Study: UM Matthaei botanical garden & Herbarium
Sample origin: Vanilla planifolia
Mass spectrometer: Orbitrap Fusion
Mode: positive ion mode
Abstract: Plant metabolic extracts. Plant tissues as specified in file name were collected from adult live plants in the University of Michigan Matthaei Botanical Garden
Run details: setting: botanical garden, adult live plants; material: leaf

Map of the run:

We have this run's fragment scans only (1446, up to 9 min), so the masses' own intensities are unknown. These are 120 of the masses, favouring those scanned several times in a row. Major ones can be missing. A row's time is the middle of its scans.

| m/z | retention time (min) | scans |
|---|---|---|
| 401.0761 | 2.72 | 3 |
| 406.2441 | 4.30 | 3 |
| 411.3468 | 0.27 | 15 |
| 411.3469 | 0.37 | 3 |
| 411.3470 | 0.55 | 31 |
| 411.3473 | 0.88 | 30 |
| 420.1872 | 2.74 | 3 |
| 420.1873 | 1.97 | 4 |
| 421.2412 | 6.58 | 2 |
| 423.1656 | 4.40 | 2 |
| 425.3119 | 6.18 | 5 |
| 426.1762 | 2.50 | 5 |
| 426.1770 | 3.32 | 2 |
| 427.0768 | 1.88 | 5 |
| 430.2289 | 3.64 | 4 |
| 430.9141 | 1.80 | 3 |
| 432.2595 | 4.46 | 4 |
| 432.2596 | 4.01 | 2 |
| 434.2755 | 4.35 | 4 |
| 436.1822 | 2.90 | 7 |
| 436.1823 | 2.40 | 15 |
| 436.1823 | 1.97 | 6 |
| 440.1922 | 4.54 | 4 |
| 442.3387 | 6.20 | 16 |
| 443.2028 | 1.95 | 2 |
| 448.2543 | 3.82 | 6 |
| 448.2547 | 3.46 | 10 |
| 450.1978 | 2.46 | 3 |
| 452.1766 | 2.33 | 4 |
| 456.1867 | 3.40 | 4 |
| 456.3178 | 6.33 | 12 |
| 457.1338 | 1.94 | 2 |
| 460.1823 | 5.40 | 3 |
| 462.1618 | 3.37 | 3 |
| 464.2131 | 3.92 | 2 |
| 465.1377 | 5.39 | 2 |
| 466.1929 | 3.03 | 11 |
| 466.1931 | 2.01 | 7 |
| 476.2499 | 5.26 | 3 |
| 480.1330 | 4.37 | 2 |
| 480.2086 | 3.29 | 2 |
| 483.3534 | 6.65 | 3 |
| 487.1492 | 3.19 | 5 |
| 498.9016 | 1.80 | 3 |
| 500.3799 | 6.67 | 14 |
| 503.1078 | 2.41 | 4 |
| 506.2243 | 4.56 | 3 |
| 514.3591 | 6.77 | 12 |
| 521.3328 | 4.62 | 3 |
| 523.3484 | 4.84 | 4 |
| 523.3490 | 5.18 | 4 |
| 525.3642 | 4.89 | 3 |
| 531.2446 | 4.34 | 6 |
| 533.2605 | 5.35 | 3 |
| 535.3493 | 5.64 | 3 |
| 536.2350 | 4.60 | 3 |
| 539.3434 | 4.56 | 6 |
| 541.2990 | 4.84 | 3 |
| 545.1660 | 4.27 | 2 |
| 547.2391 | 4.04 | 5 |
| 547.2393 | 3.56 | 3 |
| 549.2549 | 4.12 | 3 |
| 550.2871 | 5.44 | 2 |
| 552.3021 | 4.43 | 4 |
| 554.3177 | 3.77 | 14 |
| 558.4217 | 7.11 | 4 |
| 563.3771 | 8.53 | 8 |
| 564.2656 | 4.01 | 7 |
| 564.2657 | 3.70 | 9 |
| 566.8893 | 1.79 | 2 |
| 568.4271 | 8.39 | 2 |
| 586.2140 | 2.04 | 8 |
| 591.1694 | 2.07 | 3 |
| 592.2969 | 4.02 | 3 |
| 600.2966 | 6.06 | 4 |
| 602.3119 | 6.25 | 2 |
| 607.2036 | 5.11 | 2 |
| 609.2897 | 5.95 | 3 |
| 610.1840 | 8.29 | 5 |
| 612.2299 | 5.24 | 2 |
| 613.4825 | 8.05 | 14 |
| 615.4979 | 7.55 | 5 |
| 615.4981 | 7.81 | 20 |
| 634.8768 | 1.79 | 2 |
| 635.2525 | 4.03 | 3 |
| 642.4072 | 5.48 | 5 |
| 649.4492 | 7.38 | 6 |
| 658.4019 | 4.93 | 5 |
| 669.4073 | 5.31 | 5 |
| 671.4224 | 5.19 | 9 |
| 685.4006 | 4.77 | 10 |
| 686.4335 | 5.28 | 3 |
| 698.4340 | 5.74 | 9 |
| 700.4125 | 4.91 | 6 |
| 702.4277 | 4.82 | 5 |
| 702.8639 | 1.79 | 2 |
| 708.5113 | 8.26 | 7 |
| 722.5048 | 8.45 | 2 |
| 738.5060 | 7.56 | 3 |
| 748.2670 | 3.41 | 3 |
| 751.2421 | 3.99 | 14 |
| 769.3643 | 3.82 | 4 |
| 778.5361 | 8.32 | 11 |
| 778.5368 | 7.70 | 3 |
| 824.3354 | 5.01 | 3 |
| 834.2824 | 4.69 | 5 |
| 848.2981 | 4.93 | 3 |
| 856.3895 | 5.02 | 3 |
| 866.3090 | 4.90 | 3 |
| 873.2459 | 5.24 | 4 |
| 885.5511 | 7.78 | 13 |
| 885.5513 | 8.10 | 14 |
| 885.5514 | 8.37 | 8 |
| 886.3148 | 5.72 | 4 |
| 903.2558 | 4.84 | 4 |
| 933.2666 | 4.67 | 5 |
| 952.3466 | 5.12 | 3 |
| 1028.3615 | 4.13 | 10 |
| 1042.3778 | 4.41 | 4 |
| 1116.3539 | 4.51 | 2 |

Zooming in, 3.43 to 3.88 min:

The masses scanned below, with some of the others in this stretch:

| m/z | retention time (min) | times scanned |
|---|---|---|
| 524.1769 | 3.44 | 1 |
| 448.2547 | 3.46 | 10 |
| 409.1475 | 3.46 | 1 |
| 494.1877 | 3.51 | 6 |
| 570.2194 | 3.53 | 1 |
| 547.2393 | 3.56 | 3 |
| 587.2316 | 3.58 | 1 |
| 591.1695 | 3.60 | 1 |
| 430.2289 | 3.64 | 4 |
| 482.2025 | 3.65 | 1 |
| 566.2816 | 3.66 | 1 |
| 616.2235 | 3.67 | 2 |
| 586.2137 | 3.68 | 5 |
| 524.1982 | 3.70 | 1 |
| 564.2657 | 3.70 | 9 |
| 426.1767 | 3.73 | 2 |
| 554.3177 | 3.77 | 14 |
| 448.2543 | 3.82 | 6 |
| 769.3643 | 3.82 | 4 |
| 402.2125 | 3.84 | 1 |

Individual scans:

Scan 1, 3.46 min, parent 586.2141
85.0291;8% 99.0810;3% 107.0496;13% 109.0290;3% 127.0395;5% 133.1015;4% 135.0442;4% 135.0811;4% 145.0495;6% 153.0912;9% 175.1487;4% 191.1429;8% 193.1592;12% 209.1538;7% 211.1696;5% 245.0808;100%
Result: [M+NH4]+ of C26H32O14; probably Mulberroside A, OCC1OC(Oc2cc(O)cc(C=Cc3ccc(OC4OC(CO)C(O)C(O)C4O)cc3O)c2)C(O)C(O)C1O or a near isomer. Confidence 0.81. Likely class: Stilbenes.
Fragment ions: 85.0291 = C4H5O2+; 107.0496 = C7H7O+; 127.0395 = C6H7O3+; 133.1015 = C10H13+; 145.0495 = C6H9O4+; 153.0912 = C9H13O2+; 175.1487 = C13H19+; 191.1429 = C13H19O+; 193.1592 = C13H21O+; 209.1538 = C13H21O2+; 211.1696 = C13H23O2+; 245.0808 = C14H13O4+
Structure candidates for C26H32O14 [M+NH4]+, most likely first: Mulberroside A, OCC1OC(Oc2cc(O)cc(C=Cc3ccc(OC4OC(CO)C(O)C(O)C4O)cc3O)c2)C(O)C(O)C1O (27%); Piceatannol 3,4'-diglucoside, OCC1OC(Oc2cc(O)cc(C=Cc3ccc(OC4OC(CO)C(O)C(O)C4O)c(O)c3)c2)C(O)C(O)C1O (9%); something else (64%)

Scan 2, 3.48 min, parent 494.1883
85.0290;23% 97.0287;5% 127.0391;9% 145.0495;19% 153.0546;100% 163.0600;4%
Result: [M+NH4]+ of C20H28O13; a weak lead is COC(=O)c1ccc(OC2OC(CO)C(O)C(O)C2OC2OC(CO)C(O)C(O)C2O)cc1 or something close to it. Confidence 0.50.
Fragment ions: 85.0290 = C4H5O2+; 97.0287 = C5H5O2+; 127.0391 = C6H7O3+; 145.0495 = C6H9O4+; 153.0546 = C8H9O3+

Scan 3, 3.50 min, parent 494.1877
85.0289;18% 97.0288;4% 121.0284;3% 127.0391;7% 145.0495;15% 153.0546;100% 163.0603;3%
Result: [M+NH4]+ of C20H28O13; a weak lead is COC(=O)c1ccc(OC2OC(CO)C(O)C(O)C2OC2OC(CO)C(O)C(O)C2O)cc1 or something close to it. Confidence 0.50.
Fragment ions: 85.0289 = C4H5O2+; 127.0391 = C6H7O3+; 145.0495 = C6H9O4+; 153.0546 = C8H9O3+

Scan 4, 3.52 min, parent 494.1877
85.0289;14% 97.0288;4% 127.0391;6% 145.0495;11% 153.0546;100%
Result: [M+NH4]+ of C20H28O13; a weak lead is COC(=O)c1ccc(OC2OC(CO)C(O)C(O)C2OC2OC(CO)C(O)C(O)C2O)cc1 or something close to it. Confidence 0.50.
Fragment ions: 85.0289 = C4H5O2+; 127.0391 = C6H7O3+; 145.0495 = C6H9O4+; 153.0546 = C8H9O3+

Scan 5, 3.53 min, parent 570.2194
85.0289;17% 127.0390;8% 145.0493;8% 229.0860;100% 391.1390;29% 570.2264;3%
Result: [M+NH4]+ of C26H32O13; a weak lead is OCC1OC(OCC2OC(Oc3cc(O)cc(C=Cc4ccc(O)cc4)c3)C(O)C(O)C2O)C(O)C(O)C1O or something close to it. Confidence 0.51. Likely class: Stilbenes.
Fragment ions: 85.0289 = C4H5O2+; 127.0390 = C6H7O3+; 145.0493 = C6H9O4+; 229.0860 = C14H13O3+; 391.1390 = C20H23O8+ (loss of C6H13NO5)

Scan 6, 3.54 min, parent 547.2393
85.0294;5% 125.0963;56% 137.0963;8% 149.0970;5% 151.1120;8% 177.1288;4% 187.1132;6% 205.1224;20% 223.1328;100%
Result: Mass differences fit C12H20O10 to 223.1328. Low-mass fragments fit 151.1120 C10H15O+, 149.0970 C10H13O+, 137.0963 C9H13O+, 125.0963 C8H13O+. Formula: undetermined. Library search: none.

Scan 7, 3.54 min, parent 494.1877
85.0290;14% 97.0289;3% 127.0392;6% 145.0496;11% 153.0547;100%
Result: [M+NH4]+ of C20H28O13; a weak lead is COC(=O)c1ccc(OC2OC(CO)C(O)C(O)C2OC2OC(CO)C(O)C(O)C2O)cc1 or something close to it. Confidence 0.50.
Fragment ions: 85.0290 = C4H5O2+; 127.0392 = C6H7O3+; 145.0496 = C6H9O4+; 153.0547 = C8H9O3+

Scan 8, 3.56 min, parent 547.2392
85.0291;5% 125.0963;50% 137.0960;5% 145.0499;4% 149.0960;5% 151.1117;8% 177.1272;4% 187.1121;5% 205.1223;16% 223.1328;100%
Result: Mass differences fit C12H20O10 to 223.1328. Candidate ion formulas, none certain: C25H39O13+ 0.89. The first would be C25H38O13 as [M+H]+. If C25H39O13+: fragments: 223.1328 C13H19O3+, 205.1223 C13H17O2+, 187.1121 C13H15O+, 177.1272 C12H17O+, 151.1117 C10H15O+, 149.0960 C10H13O+, 137.0960 C9H13O+, 125.0963 C8H13O+, 85.0291 C4H5O2+. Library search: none.

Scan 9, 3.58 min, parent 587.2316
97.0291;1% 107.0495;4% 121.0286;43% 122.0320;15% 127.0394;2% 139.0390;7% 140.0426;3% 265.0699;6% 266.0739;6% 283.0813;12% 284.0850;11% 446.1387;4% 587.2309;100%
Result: C27H39O14+; most likely C27H38O14 as [M+H]+. No structure assigned. This scan alone may not settle the call. Confidence 0.77.
Fragment ions: 107.0495 = C7H7O+; 121.0286 = C7H5O2+; 127.0394 = C6H7O3+; 139.0390 = C7H7O3+; 265.0699 = C13H13O6+; 283.0813 = C13H15O7+; 284.0850 = C20H12O2+•; 587.2309 = C27H39O14+ (precursor)

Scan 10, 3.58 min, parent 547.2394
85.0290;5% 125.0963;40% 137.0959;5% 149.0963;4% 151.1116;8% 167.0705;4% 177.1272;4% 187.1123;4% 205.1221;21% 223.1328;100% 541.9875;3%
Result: Mass differences fit C12H20O10 to 223.1328. Candidate ion formulas, none certain: C25H39O13+ 0.86. If C25H39O13+: fragments: 223.1328 C13H19O3+, 205.1221 C13H17O2+, 187.1123 C13H15O+, 177.1272 C12H17O+, 151.1116 C10H15O+, 149.0963 C10H13O+, 137.0959 C9H13O+, 125.0963 C8H13O+, 85.0290 C4H5O2+. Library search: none.

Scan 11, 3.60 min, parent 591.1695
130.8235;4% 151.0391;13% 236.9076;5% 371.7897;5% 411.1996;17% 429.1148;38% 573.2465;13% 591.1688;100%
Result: Comes out with scan 1, and the two masses fit one molecule, C26H32O14, as [M+NH4]+ there and [M+Na]+ here. So this ion is probably C26H32NaO14+.
Fragment ions: 151.0391 = C8H7O3+; 429.1148 = C20H22NaO9+ (loss of C6H10O5); 591.1688 = C26H32NaO14+ (precursor)
Structure candidates for C26H32O14 [M+Na]+, most likely first: O=C(OCc1ccccc1)c1c(OC2OC(CO)C(O)C(O)C2O)cccc1OC1OC(CO)C(O)C(O)C1O (19%); O=C(OCc1ccccc1)c1cccc(OC2OC(CO)C(O)C(O)C2O)c1OC1OC(CO)C(O)C(O)C1O (9%); something else (72%)

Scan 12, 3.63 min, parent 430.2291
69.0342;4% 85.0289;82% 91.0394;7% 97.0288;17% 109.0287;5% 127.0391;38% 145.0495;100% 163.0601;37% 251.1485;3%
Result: C17H36NO11+; most likely C17H32O11 as [M+NH4]+. No structure assigned. Confidence 0.93. Likely class: Fatty Acyls.
Fragment ions: 85.0289 = C4H5O2+; 91.0394 = C3H7O3+; 97.0288 = C5H5O2+; 109.0287 = C6H5O2+; 127.0391 = C6H7O3+; 145.0495 = C6H9O4+; 163.0601 = C6H11O5+
Structure candidates for C17H32O11 [M+NH4]+, most likely first: CCCCCOC1OC(CO)C(OC2OC(CO)C(O)C(O)C2O)C(O)C1O (7%); CCCC(C)OC1OC(COC2OC(CO)C(O)C(O)C2O)C(O)C(O)C1O (4%); Isopentyl gentiobioside, CC(C)CCOC1OC(COC2OC(CO)C(O)C(O)C2O)C(O)C(O)C1O (3%); something else (86%)

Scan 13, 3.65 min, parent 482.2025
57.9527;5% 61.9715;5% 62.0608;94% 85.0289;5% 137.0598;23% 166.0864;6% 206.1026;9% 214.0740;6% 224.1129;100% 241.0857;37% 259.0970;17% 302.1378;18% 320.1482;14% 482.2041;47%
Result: Mass differences fit C6H12O6 to 302.1378. Candidate ion formulas, none certain: C23H32NO10+ 0.89. If C23H32NO10+: assigned ions: 320.1482 C17H22NO5+, 302.1378 C17H20NO4+, 259.0970 C15H15O4+, 241.0857 C15H13O3+, 224.1129 C8H18NO6+, 206.1026 C8H16NO5+, 166.0864 C9H12NO2+, 137.0598 C8H9O2+, 85.0289 C4H5O2+. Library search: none.

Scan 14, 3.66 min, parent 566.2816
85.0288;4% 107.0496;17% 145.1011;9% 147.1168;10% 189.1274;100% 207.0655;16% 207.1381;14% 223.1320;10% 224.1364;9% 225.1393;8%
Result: C25H44NO13+; most likely C25H40O13 as [M+NH4]+. No structure assigned. This scan alone may not settle the call. Confidence 0.87.
Fragment ions: 107.0496 = C7H7O+; 145.1011 = C11H13+; 147.1168 = C11H15+; 189.1274 = C13H17O+; 207.0655 = C11H11O4+; 207.1381 = C13H19O2+; 223.1320 = C13H19O3+

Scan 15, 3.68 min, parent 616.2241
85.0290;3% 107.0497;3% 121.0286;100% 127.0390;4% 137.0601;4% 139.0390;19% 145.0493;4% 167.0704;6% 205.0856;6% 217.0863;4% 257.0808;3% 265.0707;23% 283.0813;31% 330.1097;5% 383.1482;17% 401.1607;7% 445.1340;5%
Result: C27H38NO15+; most likely C27H34O15 as [M+NH4]+. No structure assigned. Confidence 0.97.
Fragment ions: 121.0286 = C7H5O2+; 127.0390 = C6H7O3+; 137.0601 = C8H9O2+; 139.0390 = C7H7O3+; 167.0704 = C9H11O3+; 205.0856 = C12H13O3+; 265.0707 = C13H13O6+; 283.0813 = C13H15O7+; 401.1607 = C22H25O7+; 445.1340 = C19H25O12+ (loss of C8H13NO3)

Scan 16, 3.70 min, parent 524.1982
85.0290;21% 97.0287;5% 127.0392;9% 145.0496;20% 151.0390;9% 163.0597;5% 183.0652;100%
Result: [M+NH4]+ of C21H30O14; a weak lead is COC(=O)c1ccc(OC2OC(CO)C(OC3OC(CO)C(O)C(O)C3O)C(O)C2O)c(OC)c1 or something close to it. Confidence 0.52. Likely class: Tannins.
Fragment ions: 85.0290 = C4H5O2+; 97.0287 = C5H5O2+; 127.0392 = C6H7O3+; 145.0496 = C6H9O4+; 151.0390 = C8H7O3+; 163.0597 = C6H11O5+; 183.0652 = C9H11O4+
Structure candidates for C21H30O14 [M+NH4]+, most likely first: COC(=O)c1ccc(OC2OC(CO)C(OC3OC(CO)C(O)C(O)C3O)C(O)C2O)c(OC)c1 (19%); COC(=O)c1ccc(OC2OC(COC3OC(CO)C(O)C(O)C3O)C(O)C(O)C2O)c(OC)c1 (in silico) (5%); something else (76%)

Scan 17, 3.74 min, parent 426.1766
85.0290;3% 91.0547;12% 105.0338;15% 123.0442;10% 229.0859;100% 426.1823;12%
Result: C20H28NO9+; most likely C20H24O9 as [M+NH4]+. No structure assigned. Confidence 0.98.
Fragment ions: 91.0547 = C7H7+; 105.0338 = C7H5O+; 123.0442 = C7H7O2+; 229.0859 = C14H13O3+ (loss of C6H15NO6)

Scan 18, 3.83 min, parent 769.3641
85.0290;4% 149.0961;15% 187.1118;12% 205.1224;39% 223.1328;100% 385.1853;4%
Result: Ion formula C38H57O16+; adduct and structure open. Confidence 0.98.
Fragment ions: 149.0961 = C10H13O+; 187.1118 = C13H15O+; 205.1224 = C13H17O2+; 223.1328 = C13H19O3+

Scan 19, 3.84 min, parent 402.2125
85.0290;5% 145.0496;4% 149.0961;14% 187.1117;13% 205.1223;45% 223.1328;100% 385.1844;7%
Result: Level 3: related to the [M+NH4]+ ion of 2-Hydroxy-4-(2-hydroxyethyl)phenyl-beta-D-glucopyranoside, OCCc1ccc(OC2OC(CO)C(O)C(O)C2O)c(O)c1, with +C5H8 (+68.0626 Da). Ion C19H32NO8+, neutral C19H28O8. The link is tentative.
Fragment ions: 85.0290 = C4H5O2+; 145.0496 = C6H9O4+; 149.0961 = C10H13O+; 187.1117 = C13H15O+; 205.1223 = C13H17O2+ (loss of C6H15NO6); 223.1328 = C13H19O3+ (loss of C6H13NO5)

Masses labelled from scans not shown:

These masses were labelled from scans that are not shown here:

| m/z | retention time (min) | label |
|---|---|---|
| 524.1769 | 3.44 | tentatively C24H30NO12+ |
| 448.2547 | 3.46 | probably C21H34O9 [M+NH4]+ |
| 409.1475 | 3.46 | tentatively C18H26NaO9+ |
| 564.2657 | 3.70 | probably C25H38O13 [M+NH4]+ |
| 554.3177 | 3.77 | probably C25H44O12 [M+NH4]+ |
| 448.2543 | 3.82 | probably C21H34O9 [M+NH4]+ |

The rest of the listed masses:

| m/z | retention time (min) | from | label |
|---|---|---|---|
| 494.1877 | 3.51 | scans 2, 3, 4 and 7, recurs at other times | tentatively COC(=O)c1ccc(OC2OC(CO)C(O)C(O)C2OC2OC(CO)C(O)C(O)C2O)cc1 or an isomer, C20H28O13 [M+NH4]+ (perhaps background, or a peak's tail) |
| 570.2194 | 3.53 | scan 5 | tentatively OCC1OC(OCC2OC(Oc3cc(O)cc(C=Cc4ccc(O)cc4)c3)C(O)C(O)C2O)C(O)C(O)C1O or an isomer, C26H32O13 [M+NH4]+ |
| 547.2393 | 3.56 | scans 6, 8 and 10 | no label |
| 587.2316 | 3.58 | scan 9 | probably C27H38O14 [M+H]+ |
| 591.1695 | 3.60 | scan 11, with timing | probably [M+Na]+ of the molecule that gives 586.2137 (likely Mulberroside A or an isomer) |
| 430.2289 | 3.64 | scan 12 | probably C17H32O11 [M+NH4]+ |
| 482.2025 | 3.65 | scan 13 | no label |
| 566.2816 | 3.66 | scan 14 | probably C25H40O13 [M+NH4]+ |
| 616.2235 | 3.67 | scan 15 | probably C27H34O15 [M+NH4]+ |
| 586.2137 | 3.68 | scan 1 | likely Mulberroside A or an isomer, C26H32O14 [M+NH4]+ |
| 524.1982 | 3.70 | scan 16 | tentatively COC(=O)c1ccc(OC2OC(CO)C(OC3OC(CO)C(O)C(O)C3O)C(O)C2O)c(OC)c1 or an isomer, C21H30O14 [M+NH4]+ |
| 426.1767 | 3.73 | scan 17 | probably C20H24O9 [M+NH4]+ |
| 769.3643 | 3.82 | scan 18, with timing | probably [2M+H]+ of the molecule that gives 402.2125 (C19H28O8) |
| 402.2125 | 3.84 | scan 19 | probably C19H28O8 [M+NH4]+ |

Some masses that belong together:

- At 3.68 min, 2 masses probably come from one molecule, likely Mulberroside A or an isomer (C26H32O14): 586.2137 [M+NH4]+ and 591.1695 [M+Na]+.
- At 3.84 min, 2 masses probably come from one molecule, C19H28O8: 402.2125 [M+NH4]+ and 769.3643 [2M+H]+.